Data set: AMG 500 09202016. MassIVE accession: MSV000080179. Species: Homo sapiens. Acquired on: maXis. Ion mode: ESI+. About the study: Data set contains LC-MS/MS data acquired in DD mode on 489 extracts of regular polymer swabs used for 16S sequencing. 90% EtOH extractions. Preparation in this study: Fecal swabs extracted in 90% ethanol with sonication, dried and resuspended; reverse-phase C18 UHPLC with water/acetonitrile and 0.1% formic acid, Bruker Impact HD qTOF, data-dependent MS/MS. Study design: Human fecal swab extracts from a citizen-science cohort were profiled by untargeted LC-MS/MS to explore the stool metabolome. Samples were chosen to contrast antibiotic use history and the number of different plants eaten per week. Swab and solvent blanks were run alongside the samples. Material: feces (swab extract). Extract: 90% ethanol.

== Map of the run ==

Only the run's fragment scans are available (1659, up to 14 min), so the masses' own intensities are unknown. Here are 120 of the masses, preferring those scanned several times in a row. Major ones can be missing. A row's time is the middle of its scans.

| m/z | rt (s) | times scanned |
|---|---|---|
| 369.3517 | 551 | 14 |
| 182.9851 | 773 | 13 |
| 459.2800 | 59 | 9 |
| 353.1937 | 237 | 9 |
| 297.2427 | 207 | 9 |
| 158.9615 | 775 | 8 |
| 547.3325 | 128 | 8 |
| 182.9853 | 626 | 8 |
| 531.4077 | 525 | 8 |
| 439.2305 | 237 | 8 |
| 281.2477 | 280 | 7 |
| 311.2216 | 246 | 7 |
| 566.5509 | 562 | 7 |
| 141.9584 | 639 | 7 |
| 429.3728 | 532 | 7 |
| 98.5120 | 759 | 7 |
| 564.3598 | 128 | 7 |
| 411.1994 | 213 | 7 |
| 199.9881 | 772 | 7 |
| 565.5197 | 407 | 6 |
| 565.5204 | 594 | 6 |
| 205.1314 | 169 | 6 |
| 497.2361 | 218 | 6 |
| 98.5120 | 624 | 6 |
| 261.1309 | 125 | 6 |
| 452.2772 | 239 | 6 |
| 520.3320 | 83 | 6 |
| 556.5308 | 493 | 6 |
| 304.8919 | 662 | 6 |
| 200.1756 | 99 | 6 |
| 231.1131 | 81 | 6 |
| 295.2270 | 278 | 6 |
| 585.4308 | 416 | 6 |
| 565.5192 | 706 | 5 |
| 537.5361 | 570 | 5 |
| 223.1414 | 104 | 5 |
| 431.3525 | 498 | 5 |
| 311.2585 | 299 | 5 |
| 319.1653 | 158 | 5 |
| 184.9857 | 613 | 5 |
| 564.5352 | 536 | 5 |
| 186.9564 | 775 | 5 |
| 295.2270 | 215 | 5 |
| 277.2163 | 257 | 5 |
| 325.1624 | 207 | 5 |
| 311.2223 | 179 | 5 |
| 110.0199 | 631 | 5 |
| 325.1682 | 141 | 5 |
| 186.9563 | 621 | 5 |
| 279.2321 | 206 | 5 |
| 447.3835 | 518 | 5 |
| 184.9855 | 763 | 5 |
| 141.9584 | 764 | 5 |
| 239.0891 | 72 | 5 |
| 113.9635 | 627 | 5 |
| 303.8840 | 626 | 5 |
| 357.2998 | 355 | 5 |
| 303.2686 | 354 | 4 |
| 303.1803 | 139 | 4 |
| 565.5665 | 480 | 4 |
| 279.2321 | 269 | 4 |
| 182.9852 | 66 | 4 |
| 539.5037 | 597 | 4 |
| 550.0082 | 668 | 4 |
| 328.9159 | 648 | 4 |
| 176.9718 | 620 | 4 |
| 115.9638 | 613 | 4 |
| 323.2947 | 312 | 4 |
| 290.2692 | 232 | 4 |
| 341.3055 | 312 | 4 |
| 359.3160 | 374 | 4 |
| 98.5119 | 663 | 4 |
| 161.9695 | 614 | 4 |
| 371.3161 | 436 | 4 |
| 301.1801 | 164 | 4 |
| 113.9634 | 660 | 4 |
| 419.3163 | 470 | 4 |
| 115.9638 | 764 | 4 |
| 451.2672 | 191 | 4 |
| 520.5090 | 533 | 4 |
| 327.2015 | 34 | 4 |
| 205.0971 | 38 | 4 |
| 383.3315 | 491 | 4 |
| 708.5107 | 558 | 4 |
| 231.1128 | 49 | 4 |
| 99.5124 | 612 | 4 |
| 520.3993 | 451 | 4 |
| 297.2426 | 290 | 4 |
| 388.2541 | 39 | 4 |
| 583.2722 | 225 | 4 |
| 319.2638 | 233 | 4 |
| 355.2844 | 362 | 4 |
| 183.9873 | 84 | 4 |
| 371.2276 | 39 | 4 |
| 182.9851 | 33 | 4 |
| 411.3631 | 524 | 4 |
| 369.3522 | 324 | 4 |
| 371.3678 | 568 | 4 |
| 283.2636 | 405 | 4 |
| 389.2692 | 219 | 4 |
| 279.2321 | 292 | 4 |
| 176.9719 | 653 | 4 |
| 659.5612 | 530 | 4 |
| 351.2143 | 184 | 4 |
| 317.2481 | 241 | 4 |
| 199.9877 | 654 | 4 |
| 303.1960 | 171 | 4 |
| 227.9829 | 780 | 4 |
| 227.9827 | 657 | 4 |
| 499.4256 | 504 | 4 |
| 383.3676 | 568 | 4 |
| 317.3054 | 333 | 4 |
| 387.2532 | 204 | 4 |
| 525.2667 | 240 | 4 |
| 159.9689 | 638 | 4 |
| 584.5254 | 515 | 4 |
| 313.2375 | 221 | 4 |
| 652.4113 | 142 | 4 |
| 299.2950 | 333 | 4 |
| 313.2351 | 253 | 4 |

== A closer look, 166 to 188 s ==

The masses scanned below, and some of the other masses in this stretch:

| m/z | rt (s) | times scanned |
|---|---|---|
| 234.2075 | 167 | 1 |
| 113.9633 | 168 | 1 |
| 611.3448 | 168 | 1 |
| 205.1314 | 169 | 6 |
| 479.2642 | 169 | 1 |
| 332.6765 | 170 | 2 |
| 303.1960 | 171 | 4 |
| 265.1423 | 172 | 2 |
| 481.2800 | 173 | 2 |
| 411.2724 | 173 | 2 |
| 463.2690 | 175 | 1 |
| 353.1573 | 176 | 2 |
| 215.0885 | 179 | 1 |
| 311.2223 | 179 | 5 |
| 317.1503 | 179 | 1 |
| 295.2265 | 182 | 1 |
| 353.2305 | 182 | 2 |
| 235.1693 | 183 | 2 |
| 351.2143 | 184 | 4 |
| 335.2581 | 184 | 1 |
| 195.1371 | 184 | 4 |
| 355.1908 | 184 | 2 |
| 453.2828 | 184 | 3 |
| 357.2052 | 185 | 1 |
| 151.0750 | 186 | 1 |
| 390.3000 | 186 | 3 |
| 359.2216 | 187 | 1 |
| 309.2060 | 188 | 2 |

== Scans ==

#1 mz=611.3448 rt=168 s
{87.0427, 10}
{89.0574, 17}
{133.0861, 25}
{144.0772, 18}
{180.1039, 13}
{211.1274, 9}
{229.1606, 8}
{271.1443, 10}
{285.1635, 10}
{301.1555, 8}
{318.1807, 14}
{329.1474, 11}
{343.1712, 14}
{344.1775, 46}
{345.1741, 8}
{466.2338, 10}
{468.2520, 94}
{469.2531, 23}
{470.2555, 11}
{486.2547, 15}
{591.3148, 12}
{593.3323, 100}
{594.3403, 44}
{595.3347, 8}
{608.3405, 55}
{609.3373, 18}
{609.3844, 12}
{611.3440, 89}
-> C33H47N4O7+; most likely C33H46N4O7 as [M+H]+. No structure assigned. Confidence 0.91. Class: Tetrapyrroles and derivatives.
Assigned peaks: 611.3440 precursor; 594.3403 C33H46N4O6+•; 593.3323 C33H45N4O6+ (H2O lost); 468.2520 C31H34NO3+; 466.2338 C26H32N3O5+; 344.1775 C24H24O2+•; 329.1474 C15H23NO7+•; 318.1807 C17H24N3O3+; 285.1635 C22H21+; 271.1443 C16H19N2O2+; 144.0772 C5H10N3O2+

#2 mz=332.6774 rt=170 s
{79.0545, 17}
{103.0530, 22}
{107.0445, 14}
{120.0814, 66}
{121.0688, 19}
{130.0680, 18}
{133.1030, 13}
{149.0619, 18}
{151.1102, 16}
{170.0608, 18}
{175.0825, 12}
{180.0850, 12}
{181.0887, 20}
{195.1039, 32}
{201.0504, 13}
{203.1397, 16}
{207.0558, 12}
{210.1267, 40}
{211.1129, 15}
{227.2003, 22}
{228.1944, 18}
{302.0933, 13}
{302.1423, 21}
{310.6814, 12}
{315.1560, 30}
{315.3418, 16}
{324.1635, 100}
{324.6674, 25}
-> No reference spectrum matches. Formula: undetermined. Small ions: 79.0545 C6H7+.

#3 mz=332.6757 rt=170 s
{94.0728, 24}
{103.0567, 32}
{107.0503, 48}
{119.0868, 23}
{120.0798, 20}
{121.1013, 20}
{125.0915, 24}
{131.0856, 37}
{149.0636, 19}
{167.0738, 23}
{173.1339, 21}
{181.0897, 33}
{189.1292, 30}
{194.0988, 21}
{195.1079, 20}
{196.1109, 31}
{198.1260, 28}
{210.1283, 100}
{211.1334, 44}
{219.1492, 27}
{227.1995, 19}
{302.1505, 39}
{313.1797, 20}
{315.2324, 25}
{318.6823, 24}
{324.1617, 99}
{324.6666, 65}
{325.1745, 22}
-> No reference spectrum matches. Formula: undetermined. Small ions: 131.0856 C10H11+, 121.1013 C9H13+.

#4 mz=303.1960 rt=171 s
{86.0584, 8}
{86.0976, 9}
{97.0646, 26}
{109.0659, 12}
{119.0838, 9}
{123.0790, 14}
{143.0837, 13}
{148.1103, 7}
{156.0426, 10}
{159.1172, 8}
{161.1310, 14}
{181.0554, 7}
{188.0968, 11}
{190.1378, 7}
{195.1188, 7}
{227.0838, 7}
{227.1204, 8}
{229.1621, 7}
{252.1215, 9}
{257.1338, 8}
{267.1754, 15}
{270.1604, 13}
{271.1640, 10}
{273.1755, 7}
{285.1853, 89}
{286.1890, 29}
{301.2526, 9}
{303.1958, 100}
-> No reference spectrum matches. Formula: undetermined. Precursor loses H2O to 285.1853, 2 H2O to 267.1754. Small ions: 159.1172 C12H15+, 97.0646 C6H9O+.

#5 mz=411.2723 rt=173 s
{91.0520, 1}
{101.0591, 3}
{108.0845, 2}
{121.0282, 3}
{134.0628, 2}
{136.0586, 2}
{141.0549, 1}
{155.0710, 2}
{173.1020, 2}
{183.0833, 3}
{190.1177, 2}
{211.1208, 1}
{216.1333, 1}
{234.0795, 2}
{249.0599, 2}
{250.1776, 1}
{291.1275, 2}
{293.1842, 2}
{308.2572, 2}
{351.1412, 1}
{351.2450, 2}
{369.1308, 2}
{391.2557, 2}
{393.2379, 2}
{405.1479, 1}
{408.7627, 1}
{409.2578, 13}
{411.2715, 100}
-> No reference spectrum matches. Formula: undetermined. Small ions: 141.0549 C7H9O3+.

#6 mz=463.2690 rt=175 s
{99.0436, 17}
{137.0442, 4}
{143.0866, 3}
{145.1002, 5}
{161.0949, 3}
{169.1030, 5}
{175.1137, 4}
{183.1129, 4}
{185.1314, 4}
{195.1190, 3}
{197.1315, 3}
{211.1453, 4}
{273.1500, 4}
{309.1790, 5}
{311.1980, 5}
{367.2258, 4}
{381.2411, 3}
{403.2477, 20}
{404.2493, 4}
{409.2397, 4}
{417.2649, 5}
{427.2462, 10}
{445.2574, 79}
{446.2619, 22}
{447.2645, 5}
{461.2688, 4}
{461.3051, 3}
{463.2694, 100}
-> C26H39O7+; most likely C26H38O7 as [M+H]+. No structure assigned. Confidence 0.74.
Assigned peaks: 463.2694 precursor; 445.2574 C26H37O6+ (H2O lost); 427.2462 C26H35O5+ (2 H2O lost); 403.2477 C24H35O5+ (C2H4O2 lost); 367.2258 C24H31O3+; 197.1315 C15H17+; 185.1314 C14H17+; 145.1002 C11H13+; 137.0442 C4H9O5+; 99.0436 C5H7O2+

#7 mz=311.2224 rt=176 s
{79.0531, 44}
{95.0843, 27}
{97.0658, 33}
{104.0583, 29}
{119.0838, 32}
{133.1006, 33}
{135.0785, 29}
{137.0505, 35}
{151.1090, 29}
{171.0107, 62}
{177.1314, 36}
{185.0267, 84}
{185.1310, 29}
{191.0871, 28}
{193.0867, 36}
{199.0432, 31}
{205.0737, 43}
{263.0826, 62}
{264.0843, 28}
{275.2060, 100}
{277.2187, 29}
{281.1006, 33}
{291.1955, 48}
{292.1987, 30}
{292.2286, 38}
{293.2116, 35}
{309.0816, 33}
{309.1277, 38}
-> Ion formula probably C18H31O4+. A better scan would help confirm this. Some main peaks are unassigned, so the spectrum may be mixed.

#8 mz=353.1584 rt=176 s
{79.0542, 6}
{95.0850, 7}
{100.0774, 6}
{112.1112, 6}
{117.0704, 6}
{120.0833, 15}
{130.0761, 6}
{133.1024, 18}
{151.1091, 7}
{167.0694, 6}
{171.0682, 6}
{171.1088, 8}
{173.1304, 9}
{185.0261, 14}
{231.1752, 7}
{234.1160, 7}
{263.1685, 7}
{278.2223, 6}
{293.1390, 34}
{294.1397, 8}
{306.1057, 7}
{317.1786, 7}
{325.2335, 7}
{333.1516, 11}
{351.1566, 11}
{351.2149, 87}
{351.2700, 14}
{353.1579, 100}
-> Ion formula probably C16H26NaO7+. A better scan would help confirm this.

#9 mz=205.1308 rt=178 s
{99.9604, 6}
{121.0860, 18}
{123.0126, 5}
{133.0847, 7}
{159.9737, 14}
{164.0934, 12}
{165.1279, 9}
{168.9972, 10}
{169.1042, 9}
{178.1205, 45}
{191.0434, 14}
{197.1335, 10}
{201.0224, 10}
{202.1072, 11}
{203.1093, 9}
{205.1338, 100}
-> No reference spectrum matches. Formula: undetermined. Precursor loses HCN to 178.1205.

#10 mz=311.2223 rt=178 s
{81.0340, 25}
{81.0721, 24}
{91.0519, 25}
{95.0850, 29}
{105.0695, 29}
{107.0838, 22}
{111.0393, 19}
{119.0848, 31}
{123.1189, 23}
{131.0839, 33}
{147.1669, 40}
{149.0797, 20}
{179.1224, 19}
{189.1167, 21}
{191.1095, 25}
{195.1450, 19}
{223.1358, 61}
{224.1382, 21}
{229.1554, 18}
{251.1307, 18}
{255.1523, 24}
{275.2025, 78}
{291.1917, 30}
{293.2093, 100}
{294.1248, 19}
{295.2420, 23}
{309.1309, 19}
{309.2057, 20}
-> Ion formula probably C18H31O4+. Some main peaks are unassigned, so the spectrum may be mixed.

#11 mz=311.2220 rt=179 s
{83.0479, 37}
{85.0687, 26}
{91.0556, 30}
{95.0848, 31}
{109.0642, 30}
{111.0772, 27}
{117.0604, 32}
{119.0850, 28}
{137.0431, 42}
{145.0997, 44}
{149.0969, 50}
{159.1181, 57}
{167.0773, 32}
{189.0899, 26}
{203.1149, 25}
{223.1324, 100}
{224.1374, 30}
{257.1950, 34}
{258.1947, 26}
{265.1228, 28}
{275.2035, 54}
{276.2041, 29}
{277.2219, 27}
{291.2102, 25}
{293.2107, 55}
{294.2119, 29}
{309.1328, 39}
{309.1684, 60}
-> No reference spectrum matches. Formula: undetermined. Precursor loses H2O to 293.2107. Small ions: 119.0850 C9H11+, 109.0642 C7H9O+.

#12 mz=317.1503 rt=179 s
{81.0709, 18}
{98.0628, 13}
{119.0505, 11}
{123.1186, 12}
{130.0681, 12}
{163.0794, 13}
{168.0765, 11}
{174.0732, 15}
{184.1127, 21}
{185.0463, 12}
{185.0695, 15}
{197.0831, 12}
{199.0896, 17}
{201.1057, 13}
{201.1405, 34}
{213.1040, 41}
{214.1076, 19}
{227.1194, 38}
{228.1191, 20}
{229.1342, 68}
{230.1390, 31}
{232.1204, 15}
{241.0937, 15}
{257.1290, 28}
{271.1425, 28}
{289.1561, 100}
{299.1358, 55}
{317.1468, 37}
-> Ion formula probably C17H21N2O4+. A better scan would help confirm this.

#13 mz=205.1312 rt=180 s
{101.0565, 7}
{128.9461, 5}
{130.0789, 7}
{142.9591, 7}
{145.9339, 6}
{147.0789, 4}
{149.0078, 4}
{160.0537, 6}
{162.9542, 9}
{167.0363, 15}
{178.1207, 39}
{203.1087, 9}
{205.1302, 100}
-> Ion formula probably C10H18N2NaO+. A better scan would help confirm this.

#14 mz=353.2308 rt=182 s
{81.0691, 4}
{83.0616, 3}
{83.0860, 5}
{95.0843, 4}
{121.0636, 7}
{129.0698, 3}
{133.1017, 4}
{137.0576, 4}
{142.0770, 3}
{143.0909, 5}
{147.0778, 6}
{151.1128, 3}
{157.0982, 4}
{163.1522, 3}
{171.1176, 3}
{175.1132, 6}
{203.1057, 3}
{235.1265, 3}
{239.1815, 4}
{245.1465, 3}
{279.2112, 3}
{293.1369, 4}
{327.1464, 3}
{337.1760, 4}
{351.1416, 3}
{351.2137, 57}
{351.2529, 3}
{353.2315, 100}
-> Ion formula probably C20H33O5+. A better scan would help confirm this.

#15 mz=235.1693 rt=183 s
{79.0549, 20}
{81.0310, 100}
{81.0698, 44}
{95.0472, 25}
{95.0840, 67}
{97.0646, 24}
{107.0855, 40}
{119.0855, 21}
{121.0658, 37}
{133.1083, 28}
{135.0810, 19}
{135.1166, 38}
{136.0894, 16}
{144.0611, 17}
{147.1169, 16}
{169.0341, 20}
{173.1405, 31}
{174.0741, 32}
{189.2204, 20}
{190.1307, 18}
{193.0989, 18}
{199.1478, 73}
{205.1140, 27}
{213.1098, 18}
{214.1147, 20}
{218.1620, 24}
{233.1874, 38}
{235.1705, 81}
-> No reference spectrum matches. Formula: undetermined. Precursor loses 2 H2O to 199.1478. Small ions: 147.1169 C11H15+, 135.1166 C10H15+, 119.0855 C9H11+, 107.0855 C8H11+, 97.0646 C6H9O+, 81.0698 C6H9+.

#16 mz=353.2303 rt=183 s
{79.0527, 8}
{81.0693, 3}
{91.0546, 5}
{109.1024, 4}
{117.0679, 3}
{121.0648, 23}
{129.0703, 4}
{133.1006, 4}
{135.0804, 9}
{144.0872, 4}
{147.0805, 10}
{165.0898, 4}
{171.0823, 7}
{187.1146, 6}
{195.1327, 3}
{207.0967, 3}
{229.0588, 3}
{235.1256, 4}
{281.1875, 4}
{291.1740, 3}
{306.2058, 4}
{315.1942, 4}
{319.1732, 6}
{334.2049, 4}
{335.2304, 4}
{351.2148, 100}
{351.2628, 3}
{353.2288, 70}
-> Ion formula probably C18H34NaO5+. Another ion of the same compound would help confirm this.

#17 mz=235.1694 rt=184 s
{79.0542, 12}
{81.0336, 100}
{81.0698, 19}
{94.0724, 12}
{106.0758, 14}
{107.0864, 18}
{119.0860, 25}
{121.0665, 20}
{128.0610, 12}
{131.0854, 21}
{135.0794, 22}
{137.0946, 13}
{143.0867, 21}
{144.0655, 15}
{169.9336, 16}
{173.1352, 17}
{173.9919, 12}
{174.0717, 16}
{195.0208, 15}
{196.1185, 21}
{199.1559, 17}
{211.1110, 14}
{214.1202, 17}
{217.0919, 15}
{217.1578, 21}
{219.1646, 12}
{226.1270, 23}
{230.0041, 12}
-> C15H23O2+; most likely C15H22O2 as [M+H]+. No structure assigned. Some main peaks are unassigned, so the spectrum may be mixed.

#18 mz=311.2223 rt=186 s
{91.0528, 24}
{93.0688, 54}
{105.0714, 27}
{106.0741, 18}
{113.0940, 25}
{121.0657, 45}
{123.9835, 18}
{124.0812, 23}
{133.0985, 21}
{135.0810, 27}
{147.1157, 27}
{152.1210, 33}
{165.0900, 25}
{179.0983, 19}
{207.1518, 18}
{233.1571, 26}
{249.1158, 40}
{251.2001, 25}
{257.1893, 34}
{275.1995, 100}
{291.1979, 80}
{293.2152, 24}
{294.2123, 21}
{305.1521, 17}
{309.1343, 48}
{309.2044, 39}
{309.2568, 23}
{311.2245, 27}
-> C18H31O4+; most likely C18H30O4 as [M+H]+. No structure assigned.

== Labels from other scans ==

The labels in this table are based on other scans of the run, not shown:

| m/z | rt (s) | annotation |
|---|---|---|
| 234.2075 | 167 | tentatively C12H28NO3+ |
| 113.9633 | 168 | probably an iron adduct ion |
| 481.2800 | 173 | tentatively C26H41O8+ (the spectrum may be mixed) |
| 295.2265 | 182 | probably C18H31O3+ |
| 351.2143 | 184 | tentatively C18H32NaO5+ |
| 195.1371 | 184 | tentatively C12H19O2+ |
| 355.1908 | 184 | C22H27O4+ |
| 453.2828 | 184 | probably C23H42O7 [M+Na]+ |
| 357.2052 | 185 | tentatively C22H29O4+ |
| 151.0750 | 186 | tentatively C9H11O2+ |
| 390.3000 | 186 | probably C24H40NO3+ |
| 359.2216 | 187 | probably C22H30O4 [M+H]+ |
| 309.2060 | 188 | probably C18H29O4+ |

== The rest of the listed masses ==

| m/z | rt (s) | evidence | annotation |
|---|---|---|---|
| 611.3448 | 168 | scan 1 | probably C33H46N4O7 [M+H]+ |
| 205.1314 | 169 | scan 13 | tentatively C10H18N2NaO+ |
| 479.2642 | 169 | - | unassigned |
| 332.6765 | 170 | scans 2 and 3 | unassigned |
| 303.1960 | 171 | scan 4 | unassigned |
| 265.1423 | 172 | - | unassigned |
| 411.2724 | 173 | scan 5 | unassigned |
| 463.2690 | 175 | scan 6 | probably C26H38O7 [M+H]+ |
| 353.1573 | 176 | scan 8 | tentatively C16H26NaO7+ |
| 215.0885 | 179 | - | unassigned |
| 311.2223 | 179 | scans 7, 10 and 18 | probably C18H30O4 [M+H]+ |
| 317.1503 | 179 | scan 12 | tentatively C17H21N2O4+ |
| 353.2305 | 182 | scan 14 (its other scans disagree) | tentatively C20H33O5+ |
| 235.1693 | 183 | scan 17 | probably C15H22O2 [M+H]+ (the spectrum may be mixed) |
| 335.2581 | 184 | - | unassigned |